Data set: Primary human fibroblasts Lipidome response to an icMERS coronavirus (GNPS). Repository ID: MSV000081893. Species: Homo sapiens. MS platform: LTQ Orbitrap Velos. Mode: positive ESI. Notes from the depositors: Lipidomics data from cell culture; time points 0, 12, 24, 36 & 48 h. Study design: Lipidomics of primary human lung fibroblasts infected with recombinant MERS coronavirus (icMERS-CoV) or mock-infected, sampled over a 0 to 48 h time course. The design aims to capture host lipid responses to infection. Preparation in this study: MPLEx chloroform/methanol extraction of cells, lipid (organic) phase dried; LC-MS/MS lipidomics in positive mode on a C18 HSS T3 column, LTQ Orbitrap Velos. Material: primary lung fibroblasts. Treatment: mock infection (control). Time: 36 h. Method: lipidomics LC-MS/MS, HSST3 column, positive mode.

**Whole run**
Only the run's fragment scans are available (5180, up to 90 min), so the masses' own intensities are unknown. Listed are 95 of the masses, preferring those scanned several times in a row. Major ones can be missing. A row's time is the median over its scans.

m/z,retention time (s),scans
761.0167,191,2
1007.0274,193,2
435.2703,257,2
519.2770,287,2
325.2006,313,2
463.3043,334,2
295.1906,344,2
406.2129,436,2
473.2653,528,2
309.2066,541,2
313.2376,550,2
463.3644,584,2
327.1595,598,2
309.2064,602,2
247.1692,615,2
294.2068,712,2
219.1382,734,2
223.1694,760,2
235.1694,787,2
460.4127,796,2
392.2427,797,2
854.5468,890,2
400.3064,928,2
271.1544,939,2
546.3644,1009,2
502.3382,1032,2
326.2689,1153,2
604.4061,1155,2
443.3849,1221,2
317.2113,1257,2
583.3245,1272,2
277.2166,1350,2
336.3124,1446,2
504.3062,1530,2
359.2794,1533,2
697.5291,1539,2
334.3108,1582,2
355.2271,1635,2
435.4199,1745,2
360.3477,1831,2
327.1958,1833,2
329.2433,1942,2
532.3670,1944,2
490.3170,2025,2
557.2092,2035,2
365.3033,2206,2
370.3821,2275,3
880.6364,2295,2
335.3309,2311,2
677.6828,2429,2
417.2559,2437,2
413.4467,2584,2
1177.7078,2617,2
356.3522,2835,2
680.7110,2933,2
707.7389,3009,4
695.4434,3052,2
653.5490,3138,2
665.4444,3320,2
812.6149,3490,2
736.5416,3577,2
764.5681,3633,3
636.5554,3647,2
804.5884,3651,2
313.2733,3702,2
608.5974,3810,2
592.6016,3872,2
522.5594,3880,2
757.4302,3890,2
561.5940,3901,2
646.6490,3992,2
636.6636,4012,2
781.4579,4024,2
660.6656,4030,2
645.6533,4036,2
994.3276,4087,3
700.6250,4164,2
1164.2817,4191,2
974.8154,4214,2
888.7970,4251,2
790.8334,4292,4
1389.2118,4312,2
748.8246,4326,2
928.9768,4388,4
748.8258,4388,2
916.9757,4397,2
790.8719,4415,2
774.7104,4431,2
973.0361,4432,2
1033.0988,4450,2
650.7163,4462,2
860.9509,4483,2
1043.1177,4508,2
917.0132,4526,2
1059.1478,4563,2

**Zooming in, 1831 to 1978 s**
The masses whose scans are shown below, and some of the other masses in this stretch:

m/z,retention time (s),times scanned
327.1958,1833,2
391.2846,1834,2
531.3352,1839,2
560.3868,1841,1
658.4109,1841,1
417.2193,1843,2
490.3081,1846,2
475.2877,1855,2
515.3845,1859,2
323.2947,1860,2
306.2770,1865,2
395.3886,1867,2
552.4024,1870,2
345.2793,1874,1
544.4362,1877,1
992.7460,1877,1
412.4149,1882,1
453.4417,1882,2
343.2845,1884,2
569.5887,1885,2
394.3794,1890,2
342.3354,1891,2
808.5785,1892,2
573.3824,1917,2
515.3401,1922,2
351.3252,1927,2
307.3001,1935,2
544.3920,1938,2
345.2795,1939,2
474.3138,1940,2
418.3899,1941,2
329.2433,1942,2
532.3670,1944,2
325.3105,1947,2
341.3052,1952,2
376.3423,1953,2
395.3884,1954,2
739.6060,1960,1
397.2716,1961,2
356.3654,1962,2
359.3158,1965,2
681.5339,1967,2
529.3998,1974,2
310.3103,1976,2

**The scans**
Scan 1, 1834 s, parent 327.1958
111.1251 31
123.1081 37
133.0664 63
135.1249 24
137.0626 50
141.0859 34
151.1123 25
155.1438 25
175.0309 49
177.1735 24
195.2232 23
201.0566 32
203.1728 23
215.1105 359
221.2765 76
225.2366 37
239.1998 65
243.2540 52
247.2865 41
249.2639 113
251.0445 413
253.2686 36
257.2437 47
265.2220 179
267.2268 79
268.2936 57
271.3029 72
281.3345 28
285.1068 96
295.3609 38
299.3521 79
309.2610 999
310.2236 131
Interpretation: Ion formula C21H27O3+; adduct and structure open. A better scan would help confirm this.

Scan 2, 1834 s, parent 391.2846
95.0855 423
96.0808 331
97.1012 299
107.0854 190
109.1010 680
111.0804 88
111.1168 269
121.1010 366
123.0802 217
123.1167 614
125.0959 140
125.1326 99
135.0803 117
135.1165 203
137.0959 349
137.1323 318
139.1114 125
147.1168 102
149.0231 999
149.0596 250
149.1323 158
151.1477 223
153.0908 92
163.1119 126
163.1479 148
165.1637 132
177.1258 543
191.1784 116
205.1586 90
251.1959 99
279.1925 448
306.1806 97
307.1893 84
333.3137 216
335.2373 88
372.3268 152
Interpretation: Tentative composition C24H39O4+. Estimated probability 0.80.
Peaks:
- 307.1893 C18H27O4+ (C6H12 lost)
- 205.1586 C14H21O+
- 191.1784 C14H23+
- 165.1637 C12H21+
- 163.1479 C12H19+
- 163.1119 C11H15O+
- 153.0908 C9H13O2+
- 151.1477 C11H19+
- 149.1323 C11H17+
- 149.0596 C9H9O2+
- 149.0231 C8H5O3+
- 147.1168 C11H15+
- 139.1114 C9H15O+
- 137.1323 C10H17+
- 137.0959 C9H13O+
- 135.1165 C10H15+
- 135.0803 C9H11O+
- 125.1326 C9H17+
- 125.0959 C8H13O+
- 123.1167 C9H15+
- 123.0802 C8H11O+
- 121.1010 C9H13+
- 111.1168 C8H15+
- 111.0804 C7H11O+
- 109.1010 C8H13+
- 107.0854 C8H11+
- 97.1012 C7H13+
- 95.0855 C7H11+

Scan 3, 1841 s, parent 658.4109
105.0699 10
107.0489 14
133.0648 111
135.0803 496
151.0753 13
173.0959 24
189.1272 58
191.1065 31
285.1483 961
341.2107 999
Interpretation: C41H56NO6+; most likely C41H52O6 as [M+NH4]+. No structure assigned. Estimated probability 0.87. Likely class: Benzene and substituted derivatives.
Peaks:
- 341.2107 C22H29O3+
- 285.1483 C18H21O3+
- 189.1272 C13H17O+
- 135.0803 C9H11O+
- 133.0648 C9H9O+
Possible structures for C41H52O6 [M+NH4]+ (probability):
- CC(C)(C)c1ccc(OCC(O)COc2ccc(C(C)(C)c3ccc(OCC(O)COc4ccc(C(C)(C)C)cc4)cc3)cc2)cc1 (in silico): 0.22
- other: 0.78

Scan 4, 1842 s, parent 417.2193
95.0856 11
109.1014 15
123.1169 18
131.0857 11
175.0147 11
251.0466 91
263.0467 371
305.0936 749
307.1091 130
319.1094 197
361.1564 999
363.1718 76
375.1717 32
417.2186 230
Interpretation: Neutral losses: C4H8 to 361.1564. Candidate ion formulas, none certain: C24H34O4P+, score 0.22. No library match.

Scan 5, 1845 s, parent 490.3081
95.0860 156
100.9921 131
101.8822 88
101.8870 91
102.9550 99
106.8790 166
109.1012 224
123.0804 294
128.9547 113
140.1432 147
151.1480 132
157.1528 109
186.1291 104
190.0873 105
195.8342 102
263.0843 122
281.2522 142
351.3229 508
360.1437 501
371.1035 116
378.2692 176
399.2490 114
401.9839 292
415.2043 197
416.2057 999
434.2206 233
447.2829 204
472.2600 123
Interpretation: Low-mass fragments fit 151.1480 C11H19+, 140.1432 C9H18N+, 109.1012 C8H13+, 95.0860 C7H11+. No confident formula. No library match.

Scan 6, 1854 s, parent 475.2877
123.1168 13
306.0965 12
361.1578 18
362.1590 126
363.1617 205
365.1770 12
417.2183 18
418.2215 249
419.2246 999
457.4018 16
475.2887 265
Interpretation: Neutral losses: C4H8 to 419.2246. Candidate ion formulas, none certain: C24H43O9+, score 0.15. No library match.

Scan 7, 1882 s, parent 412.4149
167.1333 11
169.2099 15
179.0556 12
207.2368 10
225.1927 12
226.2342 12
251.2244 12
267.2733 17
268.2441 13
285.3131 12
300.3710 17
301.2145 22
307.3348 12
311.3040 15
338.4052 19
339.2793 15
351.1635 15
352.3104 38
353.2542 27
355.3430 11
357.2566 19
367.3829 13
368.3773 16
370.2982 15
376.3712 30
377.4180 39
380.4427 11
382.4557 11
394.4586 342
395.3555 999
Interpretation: Tentative composition C26H54NO2+. This ion alone may not settle the call. Some main peaks are unassigned, so the spectrum may be mixed.

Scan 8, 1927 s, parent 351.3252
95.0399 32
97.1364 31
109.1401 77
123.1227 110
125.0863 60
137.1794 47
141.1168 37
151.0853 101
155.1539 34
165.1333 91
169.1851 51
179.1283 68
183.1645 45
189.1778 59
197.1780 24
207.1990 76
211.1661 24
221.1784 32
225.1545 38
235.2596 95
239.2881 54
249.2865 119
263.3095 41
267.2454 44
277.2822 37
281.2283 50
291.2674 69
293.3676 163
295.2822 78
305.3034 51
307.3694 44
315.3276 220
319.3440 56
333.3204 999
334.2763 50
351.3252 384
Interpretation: Ion formula C23H43O2+; adduct and structure open. A better scan would help confirm this. Some main peaks are unassigned, so the spectrum may be mixed.

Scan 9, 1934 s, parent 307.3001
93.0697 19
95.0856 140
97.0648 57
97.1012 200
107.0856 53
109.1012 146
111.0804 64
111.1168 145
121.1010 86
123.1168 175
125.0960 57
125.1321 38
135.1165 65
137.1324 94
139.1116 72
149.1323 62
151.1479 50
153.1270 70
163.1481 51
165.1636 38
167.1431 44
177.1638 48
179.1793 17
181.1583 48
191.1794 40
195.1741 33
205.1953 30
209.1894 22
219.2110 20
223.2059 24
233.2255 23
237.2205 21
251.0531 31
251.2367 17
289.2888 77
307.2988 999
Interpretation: Ion formula C21H39O+; adduct and structure open. Estimated probability 1.00.
Peaks:
- 307.2988 C21H39O+ (precursor)
- 289.2888 C21H37+ (H2O lost)
- 251.2367 C17H31O+ (C4H8 lost)
- 237.2205 C16H29O+ (C5H10 lost)
- 233.2255 C17H29+ (C4H10O lost)
- 223.2059 C15H27O+ (C6H12 lost)
- 219.2110 C16H27+ (C5H12O lost)
- 209.1894 C14H25O+ (C7H14 lost)
- 205.1953 C15H25+
- 195.1741 C13H23O+
- 191.1794 C14H23+
- 181.1583 C12H21O+
- 179.1793 C13H23+
- 177.1638 C13H21+
- 167.1431 C11H19O+
- 165.1636 C12H21+
- 163.1481 C12H19+
- 153.1270 C10H17O+
- 151.1479 C11H19+
- 149.1323 C11H17+
- 139.1116 C9H15O+
- 137.1324 C10H17+
- 135.1165 C10H15+
- 125.1321 C9H17+
- 125.0960 C8H13O+
- 123.1168 C9H15+
- 121.1010 C9H13+
- 111.1168 C8H15+
- 111.0804 C7H11O+
- 109.1012 C8H13+
- 107.0856 C8H11+
- 97.1012 C7H13+
- 97.0648 C6H9O+
- 95.0856 C7H11+
- 93.0697 C7H9+

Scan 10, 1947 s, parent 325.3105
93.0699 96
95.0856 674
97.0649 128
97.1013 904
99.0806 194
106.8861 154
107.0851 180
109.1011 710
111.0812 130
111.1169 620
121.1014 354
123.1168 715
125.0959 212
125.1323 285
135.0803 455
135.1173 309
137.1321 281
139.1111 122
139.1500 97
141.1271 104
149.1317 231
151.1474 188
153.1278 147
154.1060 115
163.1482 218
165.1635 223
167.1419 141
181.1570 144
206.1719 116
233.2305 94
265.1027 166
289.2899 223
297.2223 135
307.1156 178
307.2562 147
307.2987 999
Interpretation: C21H41O2+; most likely C21H40O2 as [M+H]+. No structure assigned. Estimated probability 0.91. Likely class: Fatty Acyls.
Peaks:
- 307.2987 C21H39O+ (H2O lost)
- 289.2899 C21H37+ (2 H2O lost)
- 167.1419 C11H19O+
- 165.1635 C12H21+
- 163.1482 C12H19+
- 153.1278 C10H17O+
- 151.1474 C11H19+
- 149.1317 C11H17+
- 141.1271 C9H17O+
- 139.1111 C9H15O+
- 137.1321 C10H17+
- 135.1173 C10H15+
- 125.1323 C9H17+
- 125.0959 C8H13O+
- 123.1168 C9H15+
- 121.1014 C9H13+
- 111.1169 C8H15+
- 111.0812 C7H11O+
- 109.1011 C8H13+
- 107.0851 C8H11+
- 99.0806 C6H11O+
- 97.1013 C7H13+
- 97.0649 C6H9O+
- 95.0856 C7H11+
- 93.0699 C7H9+

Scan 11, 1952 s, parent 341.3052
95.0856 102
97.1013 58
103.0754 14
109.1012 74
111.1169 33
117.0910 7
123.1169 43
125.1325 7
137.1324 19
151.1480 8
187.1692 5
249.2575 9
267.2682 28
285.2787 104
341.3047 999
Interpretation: Likely the lipid MG 18:0 (C21H42O4, [M+H-H2O]+). Estimated probability 0.83.
Peaks:
- 341.3047 C21H41O3+ (precursor)
- 285.2787 C18H37O2+ (C3H4O lost)
- 267.2682 C18H35O+ (C3H6O2 lost)
- 249.2575 C18H33+ (C3H8O3 lost)
- 187.1692 C11H23O2+
- 151.1480 C11H19+
- 137.1324 C10H17+
- 125.1325 C9H17+
- 123.1169 C9H15+
- 117.0910 C6H13O2+
- 111.1169 C8H15+
- 109.1012 C8H13+
- 103.0754 C5H11O2+
- 97.1013 C7H13+
- 95.0856 C7H11+

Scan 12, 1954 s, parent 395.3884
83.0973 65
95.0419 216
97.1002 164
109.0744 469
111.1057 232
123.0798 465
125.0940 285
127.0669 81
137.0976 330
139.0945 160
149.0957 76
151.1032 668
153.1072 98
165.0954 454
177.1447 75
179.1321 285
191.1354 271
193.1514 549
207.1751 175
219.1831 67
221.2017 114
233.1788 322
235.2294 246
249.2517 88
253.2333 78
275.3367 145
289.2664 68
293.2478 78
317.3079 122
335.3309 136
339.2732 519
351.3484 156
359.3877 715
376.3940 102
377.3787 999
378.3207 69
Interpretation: Tentative composition C26H51O2+. Some main peaks are unassigned, so the spectrum may be mixed.

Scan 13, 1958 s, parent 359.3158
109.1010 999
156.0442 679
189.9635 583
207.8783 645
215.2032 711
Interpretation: Tentative composition C21H43O4+.

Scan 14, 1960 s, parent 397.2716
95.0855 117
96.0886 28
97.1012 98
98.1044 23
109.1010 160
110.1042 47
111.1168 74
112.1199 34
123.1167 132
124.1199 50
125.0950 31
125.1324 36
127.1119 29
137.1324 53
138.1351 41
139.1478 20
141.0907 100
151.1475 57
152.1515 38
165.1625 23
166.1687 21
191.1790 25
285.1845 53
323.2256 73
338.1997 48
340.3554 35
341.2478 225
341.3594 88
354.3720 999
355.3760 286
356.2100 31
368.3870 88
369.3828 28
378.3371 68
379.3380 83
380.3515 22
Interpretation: Tentative composition C21H42KO4+. This ion alone may not settle the call.

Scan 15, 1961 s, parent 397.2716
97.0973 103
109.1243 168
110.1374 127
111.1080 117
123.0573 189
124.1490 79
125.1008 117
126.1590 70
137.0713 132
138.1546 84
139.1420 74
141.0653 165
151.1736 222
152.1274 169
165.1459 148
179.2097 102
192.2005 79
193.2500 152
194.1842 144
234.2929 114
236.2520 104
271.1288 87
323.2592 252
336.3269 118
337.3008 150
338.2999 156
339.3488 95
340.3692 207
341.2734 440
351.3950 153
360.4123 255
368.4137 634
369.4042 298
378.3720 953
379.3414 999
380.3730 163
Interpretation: Tentative composition C21H42KO4+. This ion alone may not settle the call.

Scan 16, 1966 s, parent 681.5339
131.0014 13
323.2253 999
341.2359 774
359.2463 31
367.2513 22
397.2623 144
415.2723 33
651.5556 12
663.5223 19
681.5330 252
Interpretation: Candidate ion formulas, none certain: C37H79O6P2+, score 0.52; C39H74N2O5P+, score 0.13. Top candidate: [M+H]+ of C37H78O6P2. Under C37H79O6P2+: assigned product ions: 397.2623 C19H43O4P2+, 341.2359 C16H39O3P2+. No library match.

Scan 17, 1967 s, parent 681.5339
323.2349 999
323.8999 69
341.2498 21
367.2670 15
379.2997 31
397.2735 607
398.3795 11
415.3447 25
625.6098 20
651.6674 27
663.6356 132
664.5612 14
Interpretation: Candidate ion formulas, none certain: C46H69N2O2+, score 0.10. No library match.

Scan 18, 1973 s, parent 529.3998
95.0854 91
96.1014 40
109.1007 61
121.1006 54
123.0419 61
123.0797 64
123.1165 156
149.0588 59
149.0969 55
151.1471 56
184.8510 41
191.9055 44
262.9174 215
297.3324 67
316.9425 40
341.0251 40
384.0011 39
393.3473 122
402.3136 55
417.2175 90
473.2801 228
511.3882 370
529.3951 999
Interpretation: Neutral losses: H2O to 511.3882. Low-mass fragments fit 149.0969 C10H13O+, 123.1165 C9H15+, 121.1006 C9H13+, 109.1007 C8H13+, 95.0854 C7H11+. No confident formula. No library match.

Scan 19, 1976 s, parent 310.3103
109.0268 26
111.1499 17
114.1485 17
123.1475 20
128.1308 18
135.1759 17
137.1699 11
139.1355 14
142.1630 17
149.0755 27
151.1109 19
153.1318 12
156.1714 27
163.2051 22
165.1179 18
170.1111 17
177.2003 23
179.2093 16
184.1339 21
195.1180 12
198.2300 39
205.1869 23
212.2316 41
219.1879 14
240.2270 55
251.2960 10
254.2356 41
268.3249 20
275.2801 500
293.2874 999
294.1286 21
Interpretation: Tentative composition C20H40NO+.

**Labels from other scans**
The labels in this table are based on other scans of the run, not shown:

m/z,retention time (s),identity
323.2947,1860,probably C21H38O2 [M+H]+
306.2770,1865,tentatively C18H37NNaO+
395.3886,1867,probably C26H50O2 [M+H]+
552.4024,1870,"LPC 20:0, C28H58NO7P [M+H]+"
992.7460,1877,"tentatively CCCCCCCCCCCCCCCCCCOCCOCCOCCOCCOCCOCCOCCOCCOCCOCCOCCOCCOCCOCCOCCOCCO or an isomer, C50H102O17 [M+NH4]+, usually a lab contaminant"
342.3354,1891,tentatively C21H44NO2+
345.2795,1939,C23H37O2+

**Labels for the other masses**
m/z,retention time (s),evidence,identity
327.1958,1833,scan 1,probably C21H27O3+
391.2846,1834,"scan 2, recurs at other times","tentatively C24H39O4+ (perhaps background, or a peak's tail)"
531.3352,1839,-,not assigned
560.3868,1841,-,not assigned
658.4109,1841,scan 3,probably C41H52O6 [M+NH4]+
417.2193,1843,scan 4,not assigned
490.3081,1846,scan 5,not assigned
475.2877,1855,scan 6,not assigned
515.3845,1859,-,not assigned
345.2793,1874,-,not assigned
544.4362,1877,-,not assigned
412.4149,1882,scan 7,tentatively C26H54NO2+ (the spectrum may be mixed)
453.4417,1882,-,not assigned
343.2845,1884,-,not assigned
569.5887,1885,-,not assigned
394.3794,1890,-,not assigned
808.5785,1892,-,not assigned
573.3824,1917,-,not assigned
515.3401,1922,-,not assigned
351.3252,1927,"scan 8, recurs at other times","probably C23H43O2+ (the spectrum may be mixed) (perhaps background, or a peak's tail)"
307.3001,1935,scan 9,C21H39O+
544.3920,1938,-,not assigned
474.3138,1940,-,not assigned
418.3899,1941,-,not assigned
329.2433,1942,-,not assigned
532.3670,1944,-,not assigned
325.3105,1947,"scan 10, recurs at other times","probably C21H40O2 [M+H]+ (perhaps background, or a peak's tail)"
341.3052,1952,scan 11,"likely MG 18:0, C21H42O4 [M+H-H2O]+"
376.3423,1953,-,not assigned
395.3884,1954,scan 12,tentatively C26H51O2+ (the spectrum may be mixed)
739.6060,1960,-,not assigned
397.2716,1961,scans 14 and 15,tentatively C21H42KO4+
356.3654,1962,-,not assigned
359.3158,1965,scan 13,tentatively C21H43O4+
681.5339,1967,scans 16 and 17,not assigned
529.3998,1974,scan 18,not assigned
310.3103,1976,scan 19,tentatively C20H40NO+